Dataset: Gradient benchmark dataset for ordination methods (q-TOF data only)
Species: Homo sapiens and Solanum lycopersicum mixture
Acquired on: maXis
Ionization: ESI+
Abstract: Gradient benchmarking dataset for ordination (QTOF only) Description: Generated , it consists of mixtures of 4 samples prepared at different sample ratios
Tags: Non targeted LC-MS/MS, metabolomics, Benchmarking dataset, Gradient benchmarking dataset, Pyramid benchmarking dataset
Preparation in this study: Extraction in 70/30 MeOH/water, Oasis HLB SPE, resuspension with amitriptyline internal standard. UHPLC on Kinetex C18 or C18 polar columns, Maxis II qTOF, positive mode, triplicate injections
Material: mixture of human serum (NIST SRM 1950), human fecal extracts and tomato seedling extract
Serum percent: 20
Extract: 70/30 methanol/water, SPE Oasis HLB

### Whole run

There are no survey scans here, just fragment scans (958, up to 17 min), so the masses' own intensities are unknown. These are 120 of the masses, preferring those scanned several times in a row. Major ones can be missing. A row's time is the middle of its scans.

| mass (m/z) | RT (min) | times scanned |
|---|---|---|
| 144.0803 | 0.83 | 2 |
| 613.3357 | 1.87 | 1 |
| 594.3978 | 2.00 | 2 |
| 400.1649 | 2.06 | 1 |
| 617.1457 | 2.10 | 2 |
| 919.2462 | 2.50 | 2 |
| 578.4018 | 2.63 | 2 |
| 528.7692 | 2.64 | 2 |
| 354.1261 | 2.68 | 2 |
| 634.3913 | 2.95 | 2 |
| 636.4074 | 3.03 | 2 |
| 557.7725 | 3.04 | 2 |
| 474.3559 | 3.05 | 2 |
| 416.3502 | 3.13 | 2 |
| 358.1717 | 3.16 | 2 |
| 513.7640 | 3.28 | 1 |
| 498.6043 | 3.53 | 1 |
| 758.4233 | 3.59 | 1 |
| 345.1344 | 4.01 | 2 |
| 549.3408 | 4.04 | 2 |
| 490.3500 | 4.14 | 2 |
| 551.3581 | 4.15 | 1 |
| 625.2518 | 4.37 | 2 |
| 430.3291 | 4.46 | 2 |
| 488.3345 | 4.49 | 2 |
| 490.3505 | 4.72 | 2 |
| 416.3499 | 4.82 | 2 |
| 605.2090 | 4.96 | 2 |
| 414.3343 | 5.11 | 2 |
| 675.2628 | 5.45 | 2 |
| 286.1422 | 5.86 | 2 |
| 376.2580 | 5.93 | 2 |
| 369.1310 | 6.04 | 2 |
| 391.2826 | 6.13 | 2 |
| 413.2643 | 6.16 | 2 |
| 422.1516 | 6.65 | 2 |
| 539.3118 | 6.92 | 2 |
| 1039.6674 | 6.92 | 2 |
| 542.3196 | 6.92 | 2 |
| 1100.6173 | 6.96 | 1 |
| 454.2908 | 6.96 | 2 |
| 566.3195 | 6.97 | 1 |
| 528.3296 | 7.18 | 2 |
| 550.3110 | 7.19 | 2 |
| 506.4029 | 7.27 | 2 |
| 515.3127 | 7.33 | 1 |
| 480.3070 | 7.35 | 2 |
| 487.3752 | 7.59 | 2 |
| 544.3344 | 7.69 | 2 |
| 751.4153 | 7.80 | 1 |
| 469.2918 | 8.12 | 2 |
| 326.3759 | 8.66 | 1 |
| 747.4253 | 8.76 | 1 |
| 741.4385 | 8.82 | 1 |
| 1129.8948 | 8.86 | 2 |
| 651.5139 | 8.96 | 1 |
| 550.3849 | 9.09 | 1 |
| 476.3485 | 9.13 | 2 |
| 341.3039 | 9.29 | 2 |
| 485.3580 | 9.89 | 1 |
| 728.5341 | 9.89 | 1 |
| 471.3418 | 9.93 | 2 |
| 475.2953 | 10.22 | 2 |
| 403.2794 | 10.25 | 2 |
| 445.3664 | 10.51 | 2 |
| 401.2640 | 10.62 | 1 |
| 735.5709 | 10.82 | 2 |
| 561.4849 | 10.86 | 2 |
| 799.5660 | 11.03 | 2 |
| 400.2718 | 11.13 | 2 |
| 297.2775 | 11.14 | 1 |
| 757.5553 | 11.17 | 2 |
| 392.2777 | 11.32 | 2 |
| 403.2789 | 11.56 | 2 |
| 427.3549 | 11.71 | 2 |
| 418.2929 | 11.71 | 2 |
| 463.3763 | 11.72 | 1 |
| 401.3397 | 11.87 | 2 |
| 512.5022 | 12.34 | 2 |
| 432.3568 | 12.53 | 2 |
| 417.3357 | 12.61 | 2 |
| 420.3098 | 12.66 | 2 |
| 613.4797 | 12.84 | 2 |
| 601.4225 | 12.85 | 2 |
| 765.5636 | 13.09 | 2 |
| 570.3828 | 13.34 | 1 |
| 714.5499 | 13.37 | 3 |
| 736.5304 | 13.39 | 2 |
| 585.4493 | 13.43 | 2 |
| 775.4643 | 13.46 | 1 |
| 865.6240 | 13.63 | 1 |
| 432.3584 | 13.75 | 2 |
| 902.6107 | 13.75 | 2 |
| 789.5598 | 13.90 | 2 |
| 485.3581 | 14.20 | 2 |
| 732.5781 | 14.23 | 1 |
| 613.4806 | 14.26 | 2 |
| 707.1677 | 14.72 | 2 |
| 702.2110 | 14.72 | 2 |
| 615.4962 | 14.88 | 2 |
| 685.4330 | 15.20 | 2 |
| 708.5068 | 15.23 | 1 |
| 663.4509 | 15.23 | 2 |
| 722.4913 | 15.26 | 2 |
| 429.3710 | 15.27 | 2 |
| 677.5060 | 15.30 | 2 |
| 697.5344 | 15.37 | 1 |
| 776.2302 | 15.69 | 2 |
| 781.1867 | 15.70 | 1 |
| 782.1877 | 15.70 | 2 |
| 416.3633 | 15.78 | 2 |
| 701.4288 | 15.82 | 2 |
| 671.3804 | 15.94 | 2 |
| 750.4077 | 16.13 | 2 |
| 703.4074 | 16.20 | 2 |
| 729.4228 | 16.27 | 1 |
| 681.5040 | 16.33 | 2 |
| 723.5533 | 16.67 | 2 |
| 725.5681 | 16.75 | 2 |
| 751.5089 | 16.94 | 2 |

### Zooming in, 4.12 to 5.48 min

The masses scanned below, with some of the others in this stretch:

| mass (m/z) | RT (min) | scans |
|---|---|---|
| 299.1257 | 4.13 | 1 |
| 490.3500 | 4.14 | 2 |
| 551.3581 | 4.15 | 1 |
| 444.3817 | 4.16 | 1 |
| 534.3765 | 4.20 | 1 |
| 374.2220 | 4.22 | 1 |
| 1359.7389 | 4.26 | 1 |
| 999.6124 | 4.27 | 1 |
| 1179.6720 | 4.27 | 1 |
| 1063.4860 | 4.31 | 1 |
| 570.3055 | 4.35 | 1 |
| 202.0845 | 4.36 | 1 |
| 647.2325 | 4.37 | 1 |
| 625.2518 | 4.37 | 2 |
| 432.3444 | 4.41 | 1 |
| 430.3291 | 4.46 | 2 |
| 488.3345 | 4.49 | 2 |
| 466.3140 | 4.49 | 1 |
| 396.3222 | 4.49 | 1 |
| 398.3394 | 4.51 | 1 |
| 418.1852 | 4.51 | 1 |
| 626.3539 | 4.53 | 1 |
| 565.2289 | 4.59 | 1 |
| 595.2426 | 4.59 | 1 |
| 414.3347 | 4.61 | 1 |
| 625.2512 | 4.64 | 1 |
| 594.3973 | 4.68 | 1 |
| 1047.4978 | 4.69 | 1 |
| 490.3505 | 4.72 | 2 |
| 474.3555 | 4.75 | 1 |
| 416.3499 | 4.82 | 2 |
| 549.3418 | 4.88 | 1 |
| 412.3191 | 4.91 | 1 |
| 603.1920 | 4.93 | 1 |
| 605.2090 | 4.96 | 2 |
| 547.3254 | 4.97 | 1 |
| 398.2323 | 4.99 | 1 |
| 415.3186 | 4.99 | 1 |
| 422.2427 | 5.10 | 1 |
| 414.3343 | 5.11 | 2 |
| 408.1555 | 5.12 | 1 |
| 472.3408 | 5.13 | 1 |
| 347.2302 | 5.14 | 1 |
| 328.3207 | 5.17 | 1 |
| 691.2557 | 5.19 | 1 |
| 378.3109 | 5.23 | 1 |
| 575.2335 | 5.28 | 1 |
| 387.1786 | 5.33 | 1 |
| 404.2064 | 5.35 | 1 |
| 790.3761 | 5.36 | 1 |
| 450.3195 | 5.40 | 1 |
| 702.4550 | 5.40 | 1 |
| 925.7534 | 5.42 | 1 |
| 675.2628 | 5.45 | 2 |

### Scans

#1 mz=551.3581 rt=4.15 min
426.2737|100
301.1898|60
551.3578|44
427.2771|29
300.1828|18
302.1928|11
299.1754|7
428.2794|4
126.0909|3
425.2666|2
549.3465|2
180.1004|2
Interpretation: Tentative composition C32H47N4O4+.
Peaks: 551.3578 = precursor | 426.2737 = C25H36N3O3+ | 301.1898 = C18H25N2O2+ | 300.1828 = C18H24N2O2+• | 299.1754 = C18H23N2O2+

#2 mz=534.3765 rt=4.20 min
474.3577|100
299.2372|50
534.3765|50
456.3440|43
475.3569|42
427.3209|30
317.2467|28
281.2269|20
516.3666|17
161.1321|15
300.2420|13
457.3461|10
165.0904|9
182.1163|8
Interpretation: Ion C31H52NO6+, likely [M+H]+ of C31H51NO6; structure open.
Peaks: 534.3765 = precursor | 516.3666 = C31H50NO5+ (loss of H2O) | 474.3577 = C29H48NO4+ (loss of C2H4O2) | 456.3440 = C29H46NO3+ (loss of C2H6O3) | 427.3209 = C28H43O3+ | 317.2467 = C21H33O2+ | 299.2372 = C21H31O+ | 281.2269 = C21H29+ | 182.1163 = C10H16NO2+ | 165.0904 = C10H13O2+ | 161.1321 = C12H17+

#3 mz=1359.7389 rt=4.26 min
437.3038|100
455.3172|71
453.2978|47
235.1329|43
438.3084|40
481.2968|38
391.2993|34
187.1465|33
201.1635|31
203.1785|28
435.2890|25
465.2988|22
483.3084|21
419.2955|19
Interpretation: Likely Coreanoside F1, CC1CCC2(C(=O)OC3OC(CO)C(O)C(O)C3O)CCC3(C)C(=CCC4C5(C)CC(O)C(O)C(C)(C(=O)OC6C(O)CC7(C)C(CCC8(C)C7CC=C7C9C(C(=O)OC%10OC(CO)C(O)C(O)C%10O)(CCC(C)C9(C)O)CCC78C)C6(CO)C(=O)O)C5CCC43C)C2C1(C)O or a close isomer (C72H110O24, [M+H]+).
Possible structures for C72H110O24 [M+H]+ (probability): Coreanoside F1, CC1CCC2(C(=O)OC3OC(CO)C(O)C(O)C3O)CCC3(C)C(=CCC4C5(C)CC(O)C(O)C(C)(C(=O)OC6C(O)CC7(C)C(CCC8(C)C7CC=C7C9C(C(=O)OC%10OC(CO)C(O)C(O)C%10O)(CCC(C)C9(C)O)CCC78C)C6(CO)C(=O)O)C5CCC43C)C2C1(C)O, p=0.26 | CC1(C)CCC2(C(=O)OC3OC(CO)C(O)C(O)C3O)CCC3(C)C(=CCC4C5(C)CC(O)C(O)C(C)(C(=O)OC6C(O)CC7(C)C(CCC8(C)C7CC=C7C9C(O)C(C)(C)CCC9(C(=O)OC9OC(CO)C(O)C(O)C9O)CCC78C)C6(CO)C(=O)O)C5CCC43C)C2C1O, p=0.07 | other, p=0.67
Peaks: 483.3084 = C30H43O5+ | 481.2968 = C23H45O10+ | 465.2988 = C30H41O4+ | 453.2978 = C29H41O4+ | 437.3038 = C29H41O3+ | 435.2890 = C29H39O3+ | 419.2955 = C29H39O2+ | 391.2993 = C28H39O+ | 235.1329 = C14H19O3+ | 203.1785 = C15H23+ | 201.1635 = C15H21+ | 187.1465 = C14H19+

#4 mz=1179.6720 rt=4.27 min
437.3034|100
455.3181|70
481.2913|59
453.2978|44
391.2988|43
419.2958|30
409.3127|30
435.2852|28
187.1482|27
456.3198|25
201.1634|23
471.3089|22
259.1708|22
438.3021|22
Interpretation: Unassigned.

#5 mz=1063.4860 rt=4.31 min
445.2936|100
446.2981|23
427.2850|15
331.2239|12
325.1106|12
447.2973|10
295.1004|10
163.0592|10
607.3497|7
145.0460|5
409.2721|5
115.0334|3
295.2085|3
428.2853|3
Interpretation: Ion C50H79O24+, likely [M+H]+ of C50H78O24; structure open.
Peaks: 607.3497 = C26H55O15+ | 445.2936 = C27H41O5+ | 427.2850 = C27H39O4+ | 409.2721 = C27H37O3+ | 331.2239 = C21H31O3+ | 325.1106 = C12H21O10+ | 295.1004 = C11H19O9+ | 163.0592 = C6H11O5+

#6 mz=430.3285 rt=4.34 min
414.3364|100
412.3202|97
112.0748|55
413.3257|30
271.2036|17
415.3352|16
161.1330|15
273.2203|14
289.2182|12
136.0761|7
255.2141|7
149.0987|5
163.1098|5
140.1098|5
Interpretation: Ion C27H44NO3+, likely [M+H]+ of C27H43NO3; structure open.
Peaks: 412.3202 = C27H42NO2+ (loss of H2O) | 273.2203 = C19H29O+ | 271.2036 = C19H27O+ | 136.0761 = C8H10NO+ | 112.0748 = C6H10NO+

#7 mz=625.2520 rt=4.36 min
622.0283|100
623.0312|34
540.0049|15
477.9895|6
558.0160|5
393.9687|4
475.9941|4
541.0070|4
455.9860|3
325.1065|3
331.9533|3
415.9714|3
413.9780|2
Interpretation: Tentative composition C36H37N2O8+. Much of the strong signal is not assigned to this ion.

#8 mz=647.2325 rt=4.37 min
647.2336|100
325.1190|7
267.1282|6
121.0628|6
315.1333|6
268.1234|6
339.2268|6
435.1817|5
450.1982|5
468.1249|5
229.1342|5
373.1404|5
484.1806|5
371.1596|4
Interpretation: Likely Grossamide or its isomer, COc1cc(C2Oc3c(OC)cc(C=CC(=O)NCCc4ccc(O)cc4)cc3C2C(=O)NCCc2ccc(O)cc2)ccc1O or a close isomer (C36H36N2O8, [M+Na]+). Another ion of the same compound would help confirm this.
Peaks: 647.2336 = precursor | 435.1817 = C30H24N2Na+ | 268.1234 = C21H16+• | 121.0628 = C6H10NaO+

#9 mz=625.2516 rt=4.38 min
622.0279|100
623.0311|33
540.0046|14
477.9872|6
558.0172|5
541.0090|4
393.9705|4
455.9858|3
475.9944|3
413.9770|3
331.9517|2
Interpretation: Elutes with scan 8, and the two masses fit one molecule, C36H36N2O8, as [M+Na]+ there and [M+H]+ here. That would make the ion C36H37N2O8+.

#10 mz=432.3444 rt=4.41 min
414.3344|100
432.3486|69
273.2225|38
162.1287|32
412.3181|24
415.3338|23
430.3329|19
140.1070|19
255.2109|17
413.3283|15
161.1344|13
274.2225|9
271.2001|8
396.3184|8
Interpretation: Ion C27H46NO3+, likely [M+H]+ of C27H45NO3; structure open. A better scan would help confirm this.
Possible structures for C27H45NO3 [M+H]+ (probability): CC1CNC2(OC3CC4C5CCC6CC(O)CCC6(C)C5CCC4(C)C3C2C)C(O)C1, p=0.16 | Peimine, CC1CCC2N(C1)CC1C3CC4C(CC(O)C5CC(O)CCC54C)C3CCC1C2(C)O, p=0.08 | CC1CNC2C(C)C3C(CC4C5CCC6CC(O)CCC6(C)C5CCC43C)OC2(O)C1, p=0.08 | CC1CNC2(CC1O)OC1CC3C4CCC5CC(O)CCC5(C)C4CCC3(C)C1C2C, p=0.04 | other, p=0.64
Peaks: 432.3486 = precursor | 414.3344 = C27H44NO2+ (loss of H2O) | 413.3283 = C27H43NO2+• | 255.2109 = C19H27+ | 140.1070 = C8H14NO+

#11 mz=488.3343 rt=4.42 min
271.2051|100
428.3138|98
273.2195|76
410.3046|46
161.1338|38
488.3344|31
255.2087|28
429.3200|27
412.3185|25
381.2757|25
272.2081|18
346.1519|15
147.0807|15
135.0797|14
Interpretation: Tentatively CC(=O)OC1CCC2(C)C(CCC3C2CCC2(C)C3CC3OC4(OCC(C)CC4=NO)C(C)C32)C1 or a related isomer (C29H45NO5, [M+H]+).
Possible structures for C29H45NO5 [M+H]+ (probability): CC(=O)OC1CCC2(C)C(CCC3C2CCC2(C)C3CC3OC4(OCC(C)CC4=NO)C(C)C32)C1, p=0.17 | CC(=O)OC1CCC2(C)C(CCC3C2CCC2(C)C3CC3OC4(CC(C)CO4)C(=NO)C(C)C32)C1, p=0.04 | other, p=0.79
Peaks: 488.3344 = precursor | 428.3138 = C27H42NO3+ (loss of C2H4O2) | 412.3185 = C27H42NO2+ (loss of C2H4O3) | 410.3046 = C27H40NO2+ (loss of C2H6O3) | 381.2757 = C26H37O2+ | 273.2195 = C19H29O+ | 271.2051 = C19H27O+ | 255.2087 = C19H27+ | 147.0807 = C10H11O+ | 135.0797 = C9H11O+

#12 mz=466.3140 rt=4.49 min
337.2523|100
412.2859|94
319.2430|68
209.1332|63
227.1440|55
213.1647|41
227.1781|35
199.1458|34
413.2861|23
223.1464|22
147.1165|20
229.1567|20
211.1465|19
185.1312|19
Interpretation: Ion formula C26H44NO6+; adduct and structure open. Another ion of the same compound would help confirm this.

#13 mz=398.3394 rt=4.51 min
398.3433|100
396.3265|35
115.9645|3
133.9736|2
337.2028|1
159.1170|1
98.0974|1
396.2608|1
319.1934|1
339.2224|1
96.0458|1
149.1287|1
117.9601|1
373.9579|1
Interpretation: Candidate ion formulas, none certain: C27H44NO+ 0.33.

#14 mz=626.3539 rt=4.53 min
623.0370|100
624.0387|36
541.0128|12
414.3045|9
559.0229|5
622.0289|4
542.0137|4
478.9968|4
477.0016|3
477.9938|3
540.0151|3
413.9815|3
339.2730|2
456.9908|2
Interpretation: Ion formula C32H52NO11+; adduct and structure open. Much of the strong signal is not assigned to this ion.

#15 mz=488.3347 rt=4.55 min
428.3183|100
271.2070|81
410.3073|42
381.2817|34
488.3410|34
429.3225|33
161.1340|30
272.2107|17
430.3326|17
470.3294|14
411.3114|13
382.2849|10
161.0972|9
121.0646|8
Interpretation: Ion formula C29H46NO5+; adduct and structure open. A better scan would help confirm this.

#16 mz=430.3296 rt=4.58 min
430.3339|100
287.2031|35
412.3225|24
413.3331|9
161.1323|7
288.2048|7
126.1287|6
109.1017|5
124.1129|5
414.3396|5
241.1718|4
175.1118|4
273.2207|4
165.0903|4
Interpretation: Low-mass fragments fit 161.1323 C12H17+, 109.1017 C8H13+.

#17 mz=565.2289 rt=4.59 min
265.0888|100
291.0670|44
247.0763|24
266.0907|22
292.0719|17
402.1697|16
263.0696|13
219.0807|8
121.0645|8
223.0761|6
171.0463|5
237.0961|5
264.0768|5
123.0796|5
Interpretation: Tentatively O=C(C=Cc1ccc2c(c1)C(C(=O)NCCc1ccc(O)cc1)C(c1ccc(O)cc1)O2)NCCc1ccc(O)cc1 or a related isomer (C34H32N2O6, [M+H]+).
Possible structures for C34H32N2O6 [M+H]+ (probability): O=C(C=Cc1ccc2c(c1)C(C(=O)NCCc1ccc(O)cc1)C(c1ccc(O)cc1)O2)NCCc1ccc(O)cc1, p=0.49 | other, p=0.51
Peaks: 402.1697 = C25H24NO4+ | 265.0888 = C20H11N+• | 263.0696 = C17H11O3+ | 219.0807 = C16H11O+ | 123.0796 = C8H11O+ | 121.0645 = C8H9O+

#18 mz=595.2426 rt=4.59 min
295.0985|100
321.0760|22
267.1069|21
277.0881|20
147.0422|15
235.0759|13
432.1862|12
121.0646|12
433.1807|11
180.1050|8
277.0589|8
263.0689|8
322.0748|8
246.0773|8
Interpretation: Tentatively COc1cc(C2Oc3ccc(C=CC(=O)NCCc4ccc(O)cc4)cc3C2C(=O)NCCc2ccc(O)cc2)ccc1O or a related isomer (C35H34N2O7, [M+H]+).
Possible structures for C35H34N2O7 [M+H]+ (probability): COc1cc(C2Oc3ccc(C=CC(=O)NCCc4ccc(O)cc4)cc3C2C(=O)NCCc2ccc(O)cc2)ccc1O, p=0.36 | COc1cc(C=CC(=O)NCCc2ccc(O)cc2)cc2c1OC(c1ccc(O)cc1)C2C(=O)NCCc1ccc(O)cc1 (in silico), p=0.07 | other, p=0.57
Peaks: 321.0760 = C19H13O5+ | 295.0985 = C21H13NO+• | 277.0881 = C21H11N+• | 277.0589 = C16H9N2O3+ | 263.0689 = C17H11O3+ | 235.0759 = C16H11O2+ | 121.0646 = C8H9O+

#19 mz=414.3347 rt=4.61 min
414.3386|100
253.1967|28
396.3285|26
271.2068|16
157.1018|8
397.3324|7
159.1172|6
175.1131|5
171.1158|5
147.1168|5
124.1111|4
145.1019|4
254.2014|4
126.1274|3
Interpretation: Low-mass fragments fit 171.1158 C13H15+, 159.1172 C12H15+, 147.1168 C11H15+, 126.1274 C8H16N+, 124.1111 C8H14N+.

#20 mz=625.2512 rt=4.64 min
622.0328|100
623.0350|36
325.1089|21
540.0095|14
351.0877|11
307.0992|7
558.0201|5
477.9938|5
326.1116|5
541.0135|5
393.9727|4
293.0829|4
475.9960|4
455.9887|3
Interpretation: Ion formula C36H37N2O8+; adduct and structure open. Much of the strong signal is not assigned to this ion.

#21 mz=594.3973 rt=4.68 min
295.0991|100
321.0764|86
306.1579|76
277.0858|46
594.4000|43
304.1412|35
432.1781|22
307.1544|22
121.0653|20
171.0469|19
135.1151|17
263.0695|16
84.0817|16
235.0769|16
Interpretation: Low-mass fragments fit 121.0653 C8H9O+.

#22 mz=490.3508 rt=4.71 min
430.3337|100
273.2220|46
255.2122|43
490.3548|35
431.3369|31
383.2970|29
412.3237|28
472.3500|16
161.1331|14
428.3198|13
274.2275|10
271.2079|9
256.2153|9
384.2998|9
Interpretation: Ion formula C29H48NO5+; adduct and structure open. A better scan would help confirm this.

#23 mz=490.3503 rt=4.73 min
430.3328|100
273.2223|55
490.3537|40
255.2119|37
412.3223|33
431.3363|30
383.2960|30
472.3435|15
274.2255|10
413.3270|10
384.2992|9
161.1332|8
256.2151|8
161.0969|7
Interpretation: Ion formula C29H48NO5+; adduct and structure open. A better scan would help confirm this.

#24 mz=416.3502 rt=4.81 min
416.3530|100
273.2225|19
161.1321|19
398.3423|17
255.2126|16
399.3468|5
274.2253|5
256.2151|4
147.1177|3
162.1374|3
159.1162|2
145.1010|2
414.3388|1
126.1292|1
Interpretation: Ion formula C27H46NO2+; adduct and structure open. A better scan would help confirm this.

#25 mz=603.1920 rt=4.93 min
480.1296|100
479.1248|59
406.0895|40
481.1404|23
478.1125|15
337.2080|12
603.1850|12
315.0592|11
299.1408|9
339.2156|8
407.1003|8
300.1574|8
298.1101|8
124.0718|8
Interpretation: Tentative composition C28H35N4O7S2+.
Peaks: 481.1404 = C25H25N2O6S+ | 480.1296 = C26H26NO4S2+ | 479.1248 = C25H23N2O6S+ | 478.1125 = C26H24NO4S2+ | 298.1101 = C14H20NO4S+

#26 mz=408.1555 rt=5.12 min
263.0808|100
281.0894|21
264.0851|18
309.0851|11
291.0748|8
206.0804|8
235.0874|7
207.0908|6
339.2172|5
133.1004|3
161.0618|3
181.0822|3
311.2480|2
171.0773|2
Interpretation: Ion C22H22N3O5+, likely [M+H]+ of C22H21N3O5; structure open.
Possible structures for C22H21N3O5 [M+H]+ (probability): CC(C)C(NC(=O)c1cc2c([nH]c3ccccc32)c(-c2ccc(CO)o2)n1)C(=O)O (in silico), p=0.23 | other, p=0.77
Peaks: 309.0851 = C17H13N2O4+ (loss of C5H9NO) | 291.0748 = C17H11N2O3+ | 263.0808 = C16H11N2O2+ | 207.0908 = C14H11N2+ | 206.0804 = C11H12NO3+

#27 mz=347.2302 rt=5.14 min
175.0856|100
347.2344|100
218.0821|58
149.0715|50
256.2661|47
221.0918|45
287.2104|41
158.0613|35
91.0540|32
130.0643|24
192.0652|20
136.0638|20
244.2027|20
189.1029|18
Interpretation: Neutral losses: C2H4O2 to 287.2104. Low-mass fragments fit 130.0643 C9H8N+, 91.0540 C7H7+. Often a marker: 130.0643 (indole methylene), 91.0540 (benzyl or tropylium); isomers are possible.

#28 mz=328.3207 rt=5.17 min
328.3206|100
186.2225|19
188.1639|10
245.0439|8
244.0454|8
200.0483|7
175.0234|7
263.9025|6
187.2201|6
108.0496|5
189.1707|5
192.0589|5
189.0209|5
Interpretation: Tentative composition C20H42NO2+. A better scan would help confirm this.

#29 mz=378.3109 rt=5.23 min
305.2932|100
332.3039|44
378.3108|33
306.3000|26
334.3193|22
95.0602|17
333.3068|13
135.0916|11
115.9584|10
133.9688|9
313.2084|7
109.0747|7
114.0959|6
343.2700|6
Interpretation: Candidate ion formulas, none certain: C22H40N3O2+ 0.32. Low-mass fragments fit 135.0916 C8H11N2+, 95.0602 C5H7N2+.

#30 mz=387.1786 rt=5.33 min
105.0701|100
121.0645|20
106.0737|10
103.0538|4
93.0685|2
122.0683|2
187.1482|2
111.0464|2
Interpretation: Tentatively Cc1ccc(C2OC3COC(c4ccc(C)cc4)OC3C(C(O)CO)O2)cc1 or a related isomer (C22H26O6, [M+H]+).
Possible structures for C22H26O6 [M+H]+ (probability): Cc1ccc(C2OC3COC(c4ccc(C)cc4)OC3C(C(O)CO)O2)cc1, p=0.33 | Cc1ccc(C2OCC(C3OC(c4ccc(C)cc4)OC3C(O)CO)O2)cc1, p=0.05 | Cc1ccc(C2OCC(C(O)C(O)C3COC(c4ccc(C)cc4)O3)O2)cc1, p=0.04 | other, p=0.58
Peaks: 121.0645 = C8H9O+ | 105.0701 = C8H9+ | 103.0538 = C8H7+

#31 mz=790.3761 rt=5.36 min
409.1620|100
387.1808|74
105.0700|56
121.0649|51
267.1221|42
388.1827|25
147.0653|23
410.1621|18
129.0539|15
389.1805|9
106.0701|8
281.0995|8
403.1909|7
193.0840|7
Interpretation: Appears at about the same time as scan 30, and together they fit one molecule, C22H26O6, as [M+H]+ there and [2M+NH4]+ here. So this ion is probably C44H56NO12+.
Peaks: 409.1620 = C24H25O6+ | 403.1909 = C26H27O4+ | 389.1805 = C18H29O9+ | 387.1808 = C22H27O6+ | 267.1221 = C14H19O5+ | 147.0653 = C6H11O4+ | 129.0539 = C6H9O3+ | 121.0649 = C8H9O+ | 105.0700 = C8H9+

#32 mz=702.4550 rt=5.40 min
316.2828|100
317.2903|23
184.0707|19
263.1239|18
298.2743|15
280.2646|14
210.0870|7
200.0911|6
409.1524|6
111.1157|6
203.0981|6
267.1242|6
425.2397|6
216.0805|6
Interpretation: Low-mass fragments fit 111.1157 C8H15+.

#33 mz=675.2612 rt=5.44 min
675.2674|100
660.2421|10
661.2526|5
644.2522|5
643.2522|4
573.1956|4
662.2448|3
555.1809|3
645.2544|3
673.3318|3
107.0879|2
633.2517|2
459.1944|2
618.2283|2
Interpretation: Neutral losses: CH2O to 645.2544, C2H2O to 633.2517.

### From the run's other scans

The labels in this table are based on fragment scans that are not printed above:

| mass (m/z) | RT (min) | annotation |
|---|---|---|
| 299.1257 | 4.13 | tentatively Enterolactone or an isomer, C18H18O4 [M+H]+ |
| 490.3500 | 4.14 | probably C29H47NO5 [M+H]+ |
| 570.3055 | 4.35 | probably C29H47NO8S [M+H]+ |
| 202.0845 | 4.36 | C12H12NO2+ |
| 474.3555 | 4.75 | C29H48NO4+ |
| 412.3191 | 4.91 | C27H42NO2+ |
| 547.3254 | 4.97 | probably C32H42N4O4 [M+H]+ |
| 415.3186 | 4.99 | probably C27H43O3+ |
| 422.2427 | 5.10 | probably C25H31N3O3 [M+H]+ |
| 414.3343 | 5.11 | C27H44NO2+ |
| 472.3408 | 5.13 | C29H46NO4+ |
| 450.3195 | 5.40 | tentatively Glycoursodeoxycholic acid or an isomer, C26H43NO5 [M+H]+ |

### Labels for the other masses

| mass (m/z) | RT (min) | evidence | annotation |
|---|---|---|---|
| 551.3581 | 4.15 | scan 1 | tentatively C32H47N4O4+ |
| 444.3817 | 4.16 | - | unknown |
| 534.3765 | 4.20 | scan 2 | probably C31H51NO6 [M+H]+ |
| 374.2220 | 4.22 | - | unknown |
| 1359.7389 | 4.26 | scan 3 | likely Coreanoside F1 or an isomer, C72H110O24 [M+H]+ |
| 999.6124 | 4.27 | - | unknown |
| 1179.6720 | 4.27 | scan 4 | unknown |
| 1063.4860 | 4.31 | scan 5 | probably C50H78O24 [M+H]+ |
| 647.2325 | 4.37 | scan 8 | likely Grossamide or its isomer, C36H36N2O8 [M+Na]+ |
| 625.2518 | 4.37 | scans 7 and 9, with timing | probably [M+H]+ of the molecule that gives 647.2325 (likely Grossamide or its isomer) |
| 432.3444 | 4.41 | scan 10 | probably C27H45NO3 [M+H]+ |
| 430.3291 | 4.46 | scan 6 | probably C27H43NO3 [M+H]+ |
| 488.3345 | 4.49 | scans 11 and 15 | tentatively CC(=O)OC1CCC2(C)C(CCC3C2CCC2(C)C3CC3OC4(OCC(C)CC4=NO)C(C)C32)C1 or an isomer, C29H45NO5 [M+H]+ |
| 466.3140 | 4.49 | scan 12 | probably C26H44NO6+ |
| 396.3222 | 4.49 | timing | probably [M+H-2H2O]+ of the molecule that gives 432.3444 (C27H45NO3) |
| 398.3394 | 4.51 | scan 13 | unknown |
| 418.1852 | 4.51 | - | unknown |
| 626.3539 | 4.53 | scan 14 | probably C32H52NO11+ (the spectrum may be mixed) |
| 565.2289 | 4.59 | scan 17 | tentatively O=C(C=Cc1ccc2c(c1)C(C(=O)NCCc1ccc(O)cc1)C(c1ccc(O)cc1)O2)NCCc1ccc(O)cc1 or an isomer, C34H32N2O6 [M+H]+ |
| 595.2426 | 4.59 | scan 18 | tentatively COc1cc(C2Oc3ccc(C=CC(=O)NCCc4ccc(O)cc4)cc3C2C(=O)NCCc2ccc(O)cc2)ccc1O or an isomer, C35H34N2O7 [M+H]+ |
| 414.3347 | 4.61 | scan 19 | unknown |
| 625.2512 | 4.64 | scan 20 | probably C36H37N2O8+ (the spectrum may be mixed) |
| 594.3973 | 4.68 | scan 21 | unknown |
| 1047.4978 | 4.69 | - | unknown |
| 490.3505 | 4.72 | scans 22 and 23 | probably C29H48NO5+ |
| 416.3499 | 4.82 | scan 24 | probably C27H46NO2+ |
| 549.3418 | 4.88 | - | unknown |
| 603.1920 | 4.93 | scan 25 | tentatively C28H35N4O7S2+ |
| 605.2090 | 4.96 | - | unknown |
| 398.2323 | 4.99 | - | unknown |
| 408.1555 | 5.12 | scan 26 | probably C22H21N3O5 [M+H]+ |
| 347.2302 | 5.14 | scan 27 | unknown |
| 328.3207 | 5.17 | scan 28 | tentatively C20H42NO2+ |
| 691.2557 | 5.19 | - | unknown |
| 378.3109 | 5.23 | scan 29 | unknown |
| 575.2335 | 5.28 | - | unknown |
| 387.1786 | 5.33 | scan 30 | tentatively Cc1ccc(C2OC3COC(c4ccc(C)cc4)OC3C(C(O)CO)O2)cc1 or an isomer, C22H26O6 [M+H]+ |
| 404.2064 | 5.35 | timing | probably [M+NH4]+ of the molecule that gives 387.1786 (C22H26O6) |
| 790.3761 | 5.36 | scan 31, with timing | probably [2M+NH4]+ of the molecule that gives 387.1786 (C22H26O6) |
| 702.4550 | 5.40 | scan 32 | unknown |
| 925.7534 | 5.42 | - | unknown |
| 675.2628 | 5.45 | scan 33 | unknown |

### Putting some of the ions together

- At 4.37 min, 2 masses probably come from one molecule, likely Grossamide or its isomer (C36H36N2O8): 647.2325 [M+Na]+ and 625.2518 [M+H]+.
- At 4.41 min, 2 masses probably come from one molecule, C27H45NO3: 432.3444 [M+H]+ and 396.3222 [M+H-2H2O]+.
- At 5.33 min, 3 masses probably come from one molecule, tentatively Cc1ccc(C2OC3COC(c4ccc(C)cc4)OC3C(C(O)CO)O2)cc1 or an isomer (C22H26O6): 387.1786 [M+H]+, 404.2064 [M+NH4]+ and 790.3761 [2M+NH4]+.